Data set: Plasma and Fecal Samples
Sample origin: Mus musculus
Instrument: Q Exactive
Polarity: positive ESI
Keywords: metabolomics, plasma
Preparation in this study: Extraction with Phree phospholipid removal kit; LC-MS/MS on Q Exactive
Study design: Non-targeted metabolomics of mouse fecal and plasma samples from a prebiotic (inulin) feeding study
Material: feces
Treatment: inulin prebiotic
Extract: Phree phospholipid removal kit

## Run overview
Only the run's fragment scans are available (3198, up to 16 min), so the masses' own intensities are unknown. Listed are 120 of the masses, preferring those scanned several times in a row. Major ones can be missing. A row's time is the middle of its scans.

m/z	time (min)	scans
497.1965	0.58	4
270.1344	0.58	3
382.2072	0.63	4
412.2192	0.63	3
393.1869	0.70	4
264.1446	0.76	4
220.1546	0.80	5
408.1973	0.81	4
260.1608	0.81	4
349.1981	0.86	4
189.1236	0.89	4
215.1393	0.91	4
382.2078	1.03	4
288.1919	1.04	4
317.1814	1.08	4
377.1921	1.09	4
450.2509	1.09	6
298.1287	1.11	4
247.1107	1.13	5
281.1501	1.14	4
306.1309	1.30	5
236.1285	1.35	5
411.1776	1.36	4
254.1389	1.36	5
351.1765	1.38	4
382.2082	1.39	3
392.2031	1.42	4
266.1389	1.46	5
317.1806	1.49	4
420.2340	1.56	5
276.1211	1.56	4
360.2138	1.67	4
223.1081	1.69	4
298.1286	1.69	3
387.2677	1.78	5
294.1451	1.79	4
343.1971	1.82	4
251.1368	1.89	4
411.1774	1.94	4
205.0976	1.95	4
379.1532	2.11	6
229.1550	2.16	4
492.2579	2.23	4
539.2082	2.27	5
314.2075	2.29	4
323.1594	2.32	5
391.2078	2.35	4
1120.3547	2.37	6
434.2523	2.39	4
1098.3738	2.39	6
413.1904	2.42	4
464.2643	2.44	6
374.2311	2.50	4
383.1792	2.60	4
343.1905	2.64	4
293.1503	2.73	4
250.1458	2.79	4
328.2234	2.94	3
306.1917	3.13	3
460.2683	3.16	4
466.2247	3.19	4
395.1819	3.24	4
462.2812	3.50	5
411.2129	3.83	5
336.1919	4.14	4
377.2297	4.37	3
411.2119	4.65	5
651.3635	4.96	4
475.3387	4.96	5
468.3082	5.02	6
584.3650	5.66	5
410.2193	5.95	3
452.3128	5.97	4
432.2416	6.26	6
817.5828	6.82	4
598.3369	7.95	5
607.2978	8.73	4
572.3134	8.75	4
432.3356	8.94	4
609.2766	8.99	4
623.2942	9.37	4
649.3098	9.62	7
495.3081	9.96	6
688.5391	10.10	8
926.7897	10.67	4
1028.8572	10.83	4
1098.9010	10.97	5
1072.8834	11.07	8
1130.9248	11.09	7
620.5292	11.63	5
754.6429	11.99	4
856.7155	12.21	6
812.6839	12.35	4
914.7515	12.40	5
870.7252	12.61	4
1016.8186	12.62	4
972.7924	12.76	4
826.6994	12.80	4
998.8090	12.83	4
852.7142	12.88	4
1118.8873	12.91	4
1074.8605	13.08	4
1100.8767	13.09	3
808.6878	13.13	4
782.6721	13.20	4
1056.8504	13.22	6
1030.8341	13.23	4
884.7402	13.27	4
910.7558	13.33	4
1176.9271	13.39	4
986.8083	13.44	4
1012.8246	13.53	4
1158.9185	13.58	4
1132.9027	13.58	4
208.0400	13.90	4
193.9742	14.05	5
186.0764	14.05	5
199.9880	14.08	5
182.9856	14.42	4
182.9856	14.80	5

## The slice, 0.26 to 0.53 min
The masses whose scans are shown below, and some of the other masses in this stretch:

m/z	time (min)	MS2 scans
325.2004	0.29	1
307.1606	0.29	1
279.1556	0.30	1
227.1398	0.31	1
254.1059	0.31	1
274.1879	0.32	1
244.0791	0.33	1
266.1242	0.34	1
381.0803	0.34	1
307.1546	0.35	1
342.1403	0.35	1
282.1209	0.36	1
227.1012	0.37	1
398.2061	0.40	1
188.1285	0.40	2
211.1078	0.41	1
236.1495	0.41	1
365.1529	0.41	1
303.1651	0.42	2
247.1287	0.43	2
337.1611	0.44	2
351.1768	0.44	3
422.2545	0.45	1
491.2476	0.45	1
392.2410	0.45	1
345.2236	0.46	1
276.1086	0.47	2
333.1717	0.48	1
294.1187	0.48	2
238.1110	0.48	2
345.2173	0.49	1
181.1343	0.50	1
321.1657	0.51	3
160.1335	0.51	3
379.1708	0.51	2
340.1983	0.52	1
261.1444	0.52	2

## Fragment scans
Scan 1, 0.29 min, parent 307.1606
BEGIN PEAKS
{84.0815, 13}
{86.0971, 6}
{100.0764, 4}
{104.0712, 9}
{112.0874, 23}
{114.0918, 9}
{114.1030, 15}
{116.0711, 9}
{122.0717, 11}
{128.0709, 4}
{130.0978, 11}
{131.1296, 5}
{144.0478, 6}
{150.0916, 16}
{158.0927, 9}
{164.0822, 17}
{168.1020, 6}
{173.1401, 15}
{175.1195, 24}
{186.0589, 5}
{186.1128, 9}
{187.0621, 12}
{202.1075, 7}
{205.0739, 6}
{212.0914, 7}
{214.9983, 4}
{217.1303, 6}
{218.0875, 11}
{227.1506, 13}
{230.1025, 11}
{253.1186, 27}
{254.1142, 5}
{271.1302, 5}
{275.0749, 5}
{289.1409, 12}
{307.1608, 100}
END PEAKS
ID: Mass differences fit C5H8O4 to 175.1195, C6H8O6 to 131.1296. By mass alone: 173.1401 C7H17N4O+, 158.0927 C6H12N3O2+, 150.0916 C9H12NO+, 131.1296 C5H15N4+, 130.0978 C5H12N3O+, 128.0709 C6H10NO2+, 122.0717 C6H8N3+, 116.0711 C5H10NO2+, 114.1030 C5H12N3+, 114.0918 C6H12NO+, 104.0712 C4H10NO2+, 100.0764 C5H10NO+, 86.0971 C5H12N+, 84.0815 C5H10N+. Often a marker: 86.0971 (leucine or isoleucine immonium), 84.0815 (lysine or pipecolate immonium); isomers are possible.

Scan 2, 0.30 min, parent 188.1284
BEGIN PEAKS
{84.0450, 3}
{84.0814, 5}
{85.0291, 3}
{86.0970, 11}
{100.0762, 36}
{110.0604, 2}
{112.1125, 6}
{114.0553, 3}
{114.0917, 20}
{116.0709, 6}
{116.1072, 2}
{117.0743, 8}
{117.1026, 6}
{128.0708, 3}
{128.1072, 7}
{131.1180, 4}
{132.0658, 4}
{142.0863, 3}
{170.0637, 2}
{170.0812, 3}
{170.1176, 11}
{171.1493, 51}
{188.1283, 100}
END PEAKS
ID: The ion is C9H18NO3+. Confidence 0.92.
Peaks: 188.1283 C9H18NO3+ precursor; 170.1176 C9H16NO2+ loss of H2O; 142.0863 C7H12NO2+ loss of C2H6O; 132.0658 C5H10NO3+ loss of C4H8; 128.1072 C7H14NO+ loss of C2H4O2; 128.0708 C6H10NO2+ loss of C3H8O; 116.1072 C6H14NO+ loss of C3H4O2; 116.0709 C5H10NO2+ loss of C4H8O; 114.0917 C6H12NO+ loss of C3H6O2; 114.0553 C5H8NO2+ loss of C4H10O; 112.1125 C7H14N+ loss of C2H4O3; 110.0604 C6H8NO+; 100.0762 C5H10NO+ loss of C4H8O2; 86.0970 C5H12N+; 85.0291 C4H5O2+; 84.0814 C5H10N+; 84.0450 C4H6NO+

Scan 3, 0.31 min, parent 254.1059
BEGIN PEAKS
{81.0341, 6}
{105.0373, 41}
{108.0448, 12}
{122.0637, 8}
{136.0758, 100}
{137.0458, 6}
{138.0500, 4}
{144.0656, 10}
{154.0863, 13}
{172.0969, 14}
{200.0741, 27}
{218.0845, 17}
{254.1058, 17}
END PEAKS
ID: Tentative composition C10H14N5O3+. What was isolated is the M+2 isotope of that ion. Confidence 0.63.

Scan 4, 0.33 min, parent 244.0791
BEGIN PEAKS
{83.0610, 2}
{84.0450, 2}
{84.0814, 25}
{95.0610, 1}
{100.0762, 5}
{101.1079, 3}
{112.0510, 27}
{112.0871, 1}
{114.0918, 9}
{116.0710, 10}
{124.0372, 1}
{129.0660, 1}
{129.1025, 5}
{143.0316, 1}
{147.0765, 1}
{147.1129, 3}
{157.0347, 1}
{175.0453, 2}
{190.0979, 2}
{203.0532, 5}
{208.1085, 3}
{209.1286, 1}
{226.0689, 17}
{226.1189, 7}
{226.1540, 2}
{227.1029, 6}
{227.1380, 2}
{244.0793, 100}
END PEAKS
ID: Ion C8H15NNaO6+, likely [M+Na]+ of C8H15NO6; structure open. Confidence 0.96.
Structure candidates for C8H15NO6 [M+Na]+, most likely first: 0.18 N-Acetyl-D-Mannosamine, CC(=O)NC(C=O)C(O)C(O)C(O)CO; 0.10 N-acetylglucosamine, CC(=O)NC1C(O)OC(CO)C(O)C1O; 0.72 other
Peaks: 244.0793 C8H15NNaO6+ precursor; 226.0689 C8H13NNaO5+ loss of H2O; 203.0532 C6H12NaO6+ loss of C2H3N; 143.0316 C4H8NaO4+; 124.0372 C4H7NNaO2+; 116.0710 C5H10NO2+; 114.0918 C6H12NO+; 100.0762 C5H10NO+; 84.0814 C5H10N+; 84.0450 C4H6NO+

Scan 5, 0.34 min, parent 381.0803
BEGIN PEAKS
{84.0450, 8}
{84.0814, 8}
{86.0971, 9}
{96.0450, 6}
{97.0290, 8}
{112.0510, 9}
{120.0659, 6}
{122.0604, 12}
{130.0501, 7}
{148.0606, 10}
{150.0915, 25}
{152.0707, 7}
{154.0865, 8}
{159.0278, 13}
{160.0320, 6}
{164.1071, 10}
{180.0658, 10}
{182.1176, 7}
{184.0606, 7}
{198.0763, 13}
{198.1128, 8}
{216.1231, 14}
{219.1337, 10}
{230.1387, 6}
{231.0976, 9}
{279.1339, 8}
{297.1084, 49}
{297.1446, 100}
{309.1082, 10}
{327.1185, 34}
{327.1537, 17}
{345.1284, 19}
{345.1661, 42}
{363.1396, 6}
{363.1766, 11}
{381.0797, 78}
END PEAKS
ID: By mass alone: 154.0865 C8H12NO2+, 152.0707 C8H10NO2+, 150.0915 C9H12NO+, 130.0501 C5H8NO3+, 122.0604 C7H8NO+, 120.0659 C4H10NO3+, 97.0290 C5H5O2+, 96.0450 C5H6NO+, 86.0971 C5H12N+, 84.0814 C5H10N+, 84.0450 C4H6NO+.

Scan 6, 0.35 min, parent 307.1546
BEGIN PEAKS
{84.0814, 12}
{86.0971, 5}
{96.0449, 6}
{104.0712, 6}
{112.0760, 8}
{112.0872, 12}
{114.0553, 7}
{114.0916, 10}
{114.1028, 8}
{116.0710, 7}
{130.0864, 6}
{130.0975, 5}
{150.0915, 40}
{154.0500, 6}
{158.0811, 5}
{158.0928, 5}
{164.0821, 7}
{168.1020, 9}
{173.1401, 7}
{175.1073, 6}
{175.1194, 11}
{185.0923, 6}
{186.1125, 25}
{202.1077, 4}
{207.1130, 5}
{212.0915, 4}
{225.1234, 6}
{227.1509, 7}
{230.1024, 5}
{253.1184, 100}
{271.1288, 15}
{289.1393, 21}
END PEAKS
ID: By mass alone: 173.1401 C7H17N4O+, 150.0915 C9H12NO+, 130.0975 C5H12N3O+, 130.0864 C6H12NO2+, 116.0710 C5H10NO2+, 114.1028 C5H12N3+, 114.0916 C6H12NO+, 114.0553 C5H8NO2+, 112.0872 C5H10N3+, 112.0760 C6H10NO+, 104.0712 C4H10NO2+, 96.0449 C5H6NO+, 86.0971 C5H12N+, 84.0814 C5H10N+.

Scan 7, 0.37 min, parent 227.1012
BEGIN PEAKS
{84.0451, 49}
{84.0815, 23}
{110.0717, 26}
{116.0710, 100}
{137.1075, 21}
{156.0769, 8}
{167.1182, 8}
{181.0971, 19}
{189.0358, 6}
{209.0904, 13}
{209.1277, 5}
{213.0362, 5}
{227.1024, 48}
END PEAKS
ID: Mass differences fit H2O to 209.0904, CH2O2 to 181.0971. By mass alone: 167.1182 C9H15N2O+, 156.0769 C6H10N3O2+, 137.1075 C8H13N2+, 116.0710 C5H10NO2+, 84.0815 C5H10N+, 84.0451 C4H6NO+. Often a marker: 84.0815 (lysine or pipecolate immonium), 84.0451 (glutamate or glutamine fragment); isomers are possible.

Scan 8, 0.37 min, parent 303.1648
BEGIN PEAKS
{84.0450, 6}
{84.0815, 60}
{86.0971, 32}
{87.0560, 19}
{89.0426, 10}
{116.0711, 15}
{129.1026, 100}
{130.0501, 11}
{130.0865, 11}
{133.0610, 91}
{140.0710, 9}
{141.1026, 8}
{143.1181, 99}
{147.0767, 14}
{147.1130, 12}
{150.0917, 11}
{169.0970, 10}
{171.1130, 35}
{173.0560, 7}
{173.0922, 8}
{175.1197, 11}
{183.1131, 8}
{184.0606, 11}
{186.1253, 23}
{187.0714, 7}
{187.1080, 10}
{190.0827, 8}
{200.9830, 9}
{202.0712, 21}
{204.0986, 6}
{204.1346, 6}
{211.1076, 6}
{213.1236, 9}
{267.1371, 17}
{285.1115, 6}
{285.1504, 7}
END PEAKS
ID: By mass alone: 173.0922 C7H13N2O3+, 173.0560 C6H9N2O4+, 171.1130 C8H15N2O2+, 147.1130 C6H15N2O2+, 147.0767 C5H11N2O3+, 143.1181 C7H15N2O+, 141.1026 C7H13N2O+, 140.0710 C7H10NO2+, 130.0865 C6H12NO2+, 130.0501 C5H8NO3+, 129.1026 C6H13N2O+, 116.0711 C5H10NO2+, 87.0560 C3H7N2O+, 86.0971 C5H12N+, 84.0815 C5H10N+, 84.0450 C4H6NO+. Often a marker: 86.0971 (leucine or isoleucine immonium), 84.0815 (lysine or pipecolate immonium); isomers are possible.

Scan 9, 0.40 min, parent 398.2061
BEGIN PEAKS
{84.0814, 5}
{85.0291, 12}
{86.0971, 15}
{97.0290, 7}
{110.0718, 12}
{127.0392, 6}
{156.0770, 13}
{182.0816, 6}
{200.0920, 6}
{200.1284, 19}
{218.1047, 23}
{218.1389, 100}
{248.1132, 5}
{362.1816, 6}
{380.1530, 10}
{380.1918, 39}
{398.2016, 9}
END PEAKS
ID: Tentative composition C22H28N3O4+. Confidence 0.72.
Peaks: 218.1389 C10H20NO4+; 218.1047 C12H14N2O2+•; 200.1284 C10H18NO3+; 200.0920 C9H14NO4+; 182.0816 C9H12NO3+; 156.0770 C6H10N3O2+; 127.0392 C6H7O3+; 110.0718 C5H8N3+; 97.0290 C5H5O2+; 86.0971 C5H12N+; 85.0291 C4H5O2+; 84.0814 C5H10N+

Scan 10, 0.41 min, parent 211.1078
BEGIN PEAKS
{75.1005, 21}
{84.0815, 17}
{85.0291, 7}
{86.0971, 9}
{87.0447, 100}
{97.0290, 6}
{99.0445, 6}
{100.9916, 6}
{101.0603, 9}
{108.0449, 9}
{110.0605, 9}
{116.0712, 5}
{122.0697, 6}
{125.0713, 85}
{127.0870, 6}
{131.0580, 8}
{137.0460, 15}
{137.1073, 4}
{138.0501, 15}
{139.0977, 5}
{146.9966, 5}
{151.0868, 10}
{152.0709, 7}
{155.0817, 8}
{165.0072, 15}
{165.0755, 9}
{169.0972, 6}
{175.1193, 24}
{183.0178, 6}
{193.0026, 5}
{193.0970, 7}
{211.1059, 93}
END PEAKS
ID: Tentative formulas, best first: C10H15N2O3+ 0.89. The first would be C10H14N2O3 as [M+H]+. Under C10H15N2O3+: assigned ions: 193.0970 C10H13N2O2+, 169.0972 C8H13N2O2+, 155.0817 C7H11N2O2+, 152.0709 C8H10NO2+, 151.0868 C8H11N2O+, 137.1073 C8H13N2+, 127.0870 C6H11N2O+, 125.0713 C6H9N2O+, 116.0712 C5H10NO2+, 110.0605 C6H8NO+, 108.0449 C6H6NO+, 101.0603 C5H9O2+, 99.0445 C5H7O2+, 97.0290 C5H5O2+, 87.0447 C4H7O2+, 86.0971 C5H12N+, 85.0291 C4H5O2+, 84.0815 C5H10N+.

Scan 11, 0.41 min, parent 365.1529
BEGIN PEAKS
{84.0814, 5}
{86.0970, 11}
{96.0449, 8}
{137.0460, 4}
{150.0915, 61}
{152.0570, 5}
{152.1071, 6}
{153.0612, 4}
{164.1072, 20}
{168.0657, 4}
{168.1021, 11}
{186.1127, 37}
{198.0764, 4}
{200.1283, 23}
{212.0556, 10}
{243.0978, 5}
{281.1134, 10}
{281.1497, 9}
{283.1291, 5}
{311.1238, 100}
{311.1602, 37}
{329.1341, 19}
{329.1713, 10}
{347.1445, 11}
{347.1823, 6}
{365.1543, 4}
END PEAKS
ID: By mass alone: 164.1072 C10H14NO+, 152.1071 C9H14NO+, 150.0915 C9H12NO+, 96.0449 C5H6NO+, 86.0970 C5H12N+, 84.0814 C5H10N+.

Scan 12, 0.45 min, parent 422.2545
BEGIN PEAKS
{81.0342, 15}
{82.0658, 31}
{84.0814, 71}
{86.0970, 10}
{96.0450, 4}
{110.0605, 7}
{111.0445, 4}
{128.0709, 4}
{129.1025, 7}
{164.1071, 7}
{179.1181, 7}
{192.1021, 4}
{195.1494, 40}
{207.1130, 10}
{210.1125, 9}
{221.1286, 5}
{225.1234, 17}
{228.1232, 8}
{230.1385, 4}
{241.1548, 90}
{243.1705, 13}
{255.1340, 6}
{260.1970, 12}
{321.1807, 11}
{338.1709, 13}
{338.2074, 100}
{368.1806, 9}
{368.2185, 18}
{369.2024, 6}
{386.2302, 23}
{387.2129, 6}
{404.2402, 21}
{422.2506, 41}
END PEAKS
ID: By mass alone: 129.1025 C6H13N2O+, 110.0605 C6H8NO+, 86.0970 C5H12N+, 84.0814 C5H10N+, 82.0658 C5H8N+, 81.0342 C5H5O+. Often a marker: 84.0814 (lysine or pipecolate immonium); isomers are possible.

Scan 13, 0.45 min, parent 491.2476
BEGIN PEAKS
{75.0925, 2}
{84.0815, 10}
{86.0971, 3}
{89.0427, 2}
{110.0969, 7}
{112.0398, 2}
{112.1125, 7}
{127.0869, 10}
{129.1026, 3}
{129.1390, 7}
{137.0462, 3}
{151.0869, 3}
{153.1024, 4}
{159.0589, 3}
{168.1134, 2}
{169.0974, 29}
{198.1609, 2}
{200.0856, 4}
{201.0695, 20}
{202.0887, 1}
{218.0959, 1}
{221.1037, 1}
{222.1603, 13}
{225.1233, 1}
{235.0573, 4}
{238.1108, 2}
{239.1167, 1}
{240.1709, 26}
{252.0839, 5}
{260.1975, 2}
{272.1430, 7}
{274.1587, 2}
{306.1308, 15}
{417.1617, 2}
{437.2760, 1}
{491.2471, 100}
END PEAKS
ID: By mass alone: 169.0974 C8H13N2O2+, 168.1134 C8H14N3O+, 153.1024 C8H13N2O+, 151.0869 C8H11N2O+, 137.0462 C5H5N4O+, 129.1390 C7H17N2+, 129.1026 C6H13N2O+, 127.0869 C6H11N2O+, 112.1125 C7H14N+, 112.0398 C5H6NO2+, 110.0969 C7H12N+, 86.0971 C5H12N+, 84.0815 C5H10N+, 75.0925 C3H11N2+. Often a marker: 84.0815 (lysine or pipecolate immonium); isomers are possible. Tentative formulas, best first: C28H35N4O2S+ 0.20.

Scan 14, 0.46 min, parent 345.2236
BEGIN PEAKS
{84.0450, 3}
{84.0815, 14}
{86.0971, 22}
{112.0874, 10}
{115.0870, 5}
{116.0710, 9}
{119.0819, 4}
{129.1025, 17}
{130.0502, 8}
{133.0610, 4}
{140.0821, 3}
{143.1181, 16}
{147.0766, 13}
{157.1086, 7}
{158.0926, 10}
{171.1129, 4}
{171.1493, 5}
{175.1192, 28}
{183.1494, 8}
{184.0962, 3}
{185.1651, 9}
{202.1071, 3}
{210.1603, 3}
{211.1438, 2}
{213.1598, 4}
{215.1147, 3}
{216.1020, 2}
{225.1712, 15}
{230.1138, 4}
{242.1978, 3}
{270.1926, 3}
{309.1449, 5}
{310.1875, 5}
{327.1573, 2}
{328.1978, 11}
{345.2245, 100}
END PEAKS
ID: Ion C14H29N6O4+, likely [M+H]+ of C14H28N6O4; structure open. Confidence 0.78. Class: Polypeptides.
Peaks: 345.2245 C14H29N6O4+ precursor; 328.1978 C14H26N5O4+ loss of NH3; 310.1875 C14H24N5O3+ loss of H2O + NH3; 270.1926 C12H24N5O2+ loss of C2H5NO2; 242.1978 C11H24N5O+; 230.1138 C9H16N3O4+; 225.1712 C11H21N4O+; 215.1147 C8H15N4O3+; 213.1598 C11H21N2O2+; 211.1438 C11H19N2O2+; 210.1603 C11H20N3O+; 202.1071 C9H16NO4+; 185.1651 C10H21N2O+; 184.0962 C7H12N4O2+•; 183.1494 C10H19N2O+; 175.1192 C6H15N4O2+; 171.1493 C9H19N2O+; 171.1129 C8H15N2O2+; 158.0926 C6H12N3O2+; 157.1086 C6H13N4O+; 147.0766 C5H11N2O3+; 143.1181 C7H15N2O+; 140.0821 C6H10N3O+; 133.0610 C4H9N2O3+; 130.0502 C5H8NO3+; 129.1025 C6H13N2O+; 119.0819 C4H11N2O2+; 116.0710 C5H10NO2+; 115.0870 C5H11N2O+; 112.0874 C5H10N3+; 86.0971 C5H12N+; 84.0815 C5H10N+; 84.0450 C4H6NO+

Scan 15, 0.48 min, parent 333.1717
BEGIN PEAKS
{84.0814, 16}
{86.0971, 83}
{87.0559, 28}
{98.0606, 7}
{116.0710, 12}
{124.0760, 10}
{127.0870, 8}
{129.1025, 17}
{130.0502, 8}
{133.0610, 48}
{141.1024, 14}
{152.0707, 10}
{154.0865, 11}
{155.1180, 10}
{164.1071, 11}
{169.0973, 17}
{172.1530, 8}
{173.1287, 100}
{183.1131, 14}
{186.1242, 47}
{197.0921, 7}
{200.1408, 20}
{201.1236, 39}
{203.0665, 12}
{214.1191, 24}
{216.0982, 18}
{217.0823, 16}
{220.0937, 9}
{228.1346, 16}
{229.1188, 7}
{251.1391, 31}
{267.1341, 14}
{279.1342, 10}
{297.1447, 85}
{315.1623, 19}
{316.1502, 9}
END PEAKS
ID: Mass differences fit H2O to 315.1623. By mass alone: 155.1180 C8H15N2O+, 141.1024 C7H13N2O+, 130.0502 C5H8NO3+, 129.1025 C6H13N2O+, 127.0870 C6H11N2O+, 124.0760 C7H10NO+, 116.0710 C5H10NO2+, 98.0606 C5H8NO+, 87.0559 C3H7N2O+, 86.0971 C5H12N+, 84.0814 C5H10N+. Often a marker: 86.0971 (leucine or isoleucine immonium), 84.0814 (lysine or pipecolate immonium); isomers are possible.

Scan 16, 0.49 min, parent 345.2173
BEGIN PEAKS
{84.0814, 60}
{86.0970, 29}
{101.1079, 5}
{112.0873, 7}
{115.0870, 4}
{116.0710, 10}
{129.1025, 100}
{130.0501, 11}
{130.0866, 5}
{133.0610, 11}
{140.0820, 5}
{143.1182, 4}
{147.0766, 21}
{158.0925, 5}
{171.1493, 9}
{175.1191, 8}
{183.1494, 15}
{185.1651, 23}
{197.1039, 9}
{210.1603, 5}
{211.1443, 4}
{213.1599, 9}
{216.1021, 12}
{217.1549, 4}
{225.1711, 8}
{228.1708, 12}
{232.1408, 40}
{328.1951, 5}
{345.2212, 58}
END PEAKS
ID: By mass alone: 147.0766 C5H11N2O3+, 140.0820 C6H10N3O+, 130.0501 C5H8NO3+, 129.1025 C6H13N2O+, 116.0710 C5H10NO2+, 112.0873 C5H10N3+, 86.0970 C5H12N+, 84.0814 C5H10N+. Often a marker: 86.0970 (leucine or isoleucine immonium), 84.0814 (lysine or pipecolate immonium); isomers are possible.

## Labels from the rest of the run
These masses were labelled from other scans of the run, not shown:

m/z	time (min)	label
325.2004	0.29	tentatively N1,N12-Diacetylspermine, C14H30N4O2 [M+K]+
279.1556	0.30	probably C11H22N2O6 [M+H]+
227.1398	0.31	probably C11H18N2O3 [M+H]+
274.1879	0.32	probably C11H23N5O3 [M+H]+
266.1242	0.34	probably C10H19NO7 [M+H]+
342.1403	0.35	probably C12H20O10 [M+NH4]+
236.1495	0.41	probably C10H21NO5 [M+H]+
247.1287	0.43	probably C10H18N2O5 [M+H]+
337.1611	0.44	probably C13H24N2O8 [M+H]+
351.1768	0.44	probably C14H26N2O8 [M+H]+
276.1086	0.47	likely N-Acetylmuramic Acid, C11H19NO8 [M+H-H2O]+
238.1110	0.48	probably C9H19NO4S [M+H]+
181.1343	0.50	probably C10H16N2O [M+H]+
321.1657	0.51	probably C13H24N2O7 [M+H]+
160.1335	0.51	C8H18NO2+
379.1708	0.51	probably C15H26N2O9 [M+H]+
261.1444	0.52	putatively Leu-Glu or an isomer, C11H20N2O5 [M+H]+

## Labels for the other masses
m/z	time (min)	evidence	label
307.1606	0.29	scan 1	unassigned
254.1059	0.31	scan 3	perhaps an isotope peak of C10H14N5O3+
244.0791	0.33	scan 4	probably C8H15NO6 [M+Na]+
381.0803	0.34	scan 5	unassigned
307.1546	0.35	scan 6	unassigned
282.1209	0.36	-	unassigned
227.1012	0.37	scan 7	unassigned
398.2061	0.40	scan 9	tentatively C22H28N3O4+
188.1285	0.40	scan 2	C9H18NO3+
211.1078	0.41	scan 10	unassigned
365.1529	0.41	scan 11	unassigned
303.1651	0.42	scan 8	unassigned
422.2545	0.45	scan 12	unassigned
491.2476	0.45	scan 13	unassigned
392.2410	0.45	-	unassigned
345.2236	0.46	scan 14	probably C14H28N6O4 [M+H]+
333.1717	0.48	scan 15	unassigned
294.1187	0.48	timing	probably [M+H]+ of the molecule that gives 276.1086 (likely N-Acetylmuramic Acid)
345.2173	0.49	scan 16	unassigned
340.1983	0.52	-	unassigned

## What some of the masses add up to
- At 0.47 min, 2 masses probably come from one molecule, likely N-Acetylmuramic Acid (C11H19NO8): 276.1086 [M+H-H2O]+ and 294.1187 [M+H]+.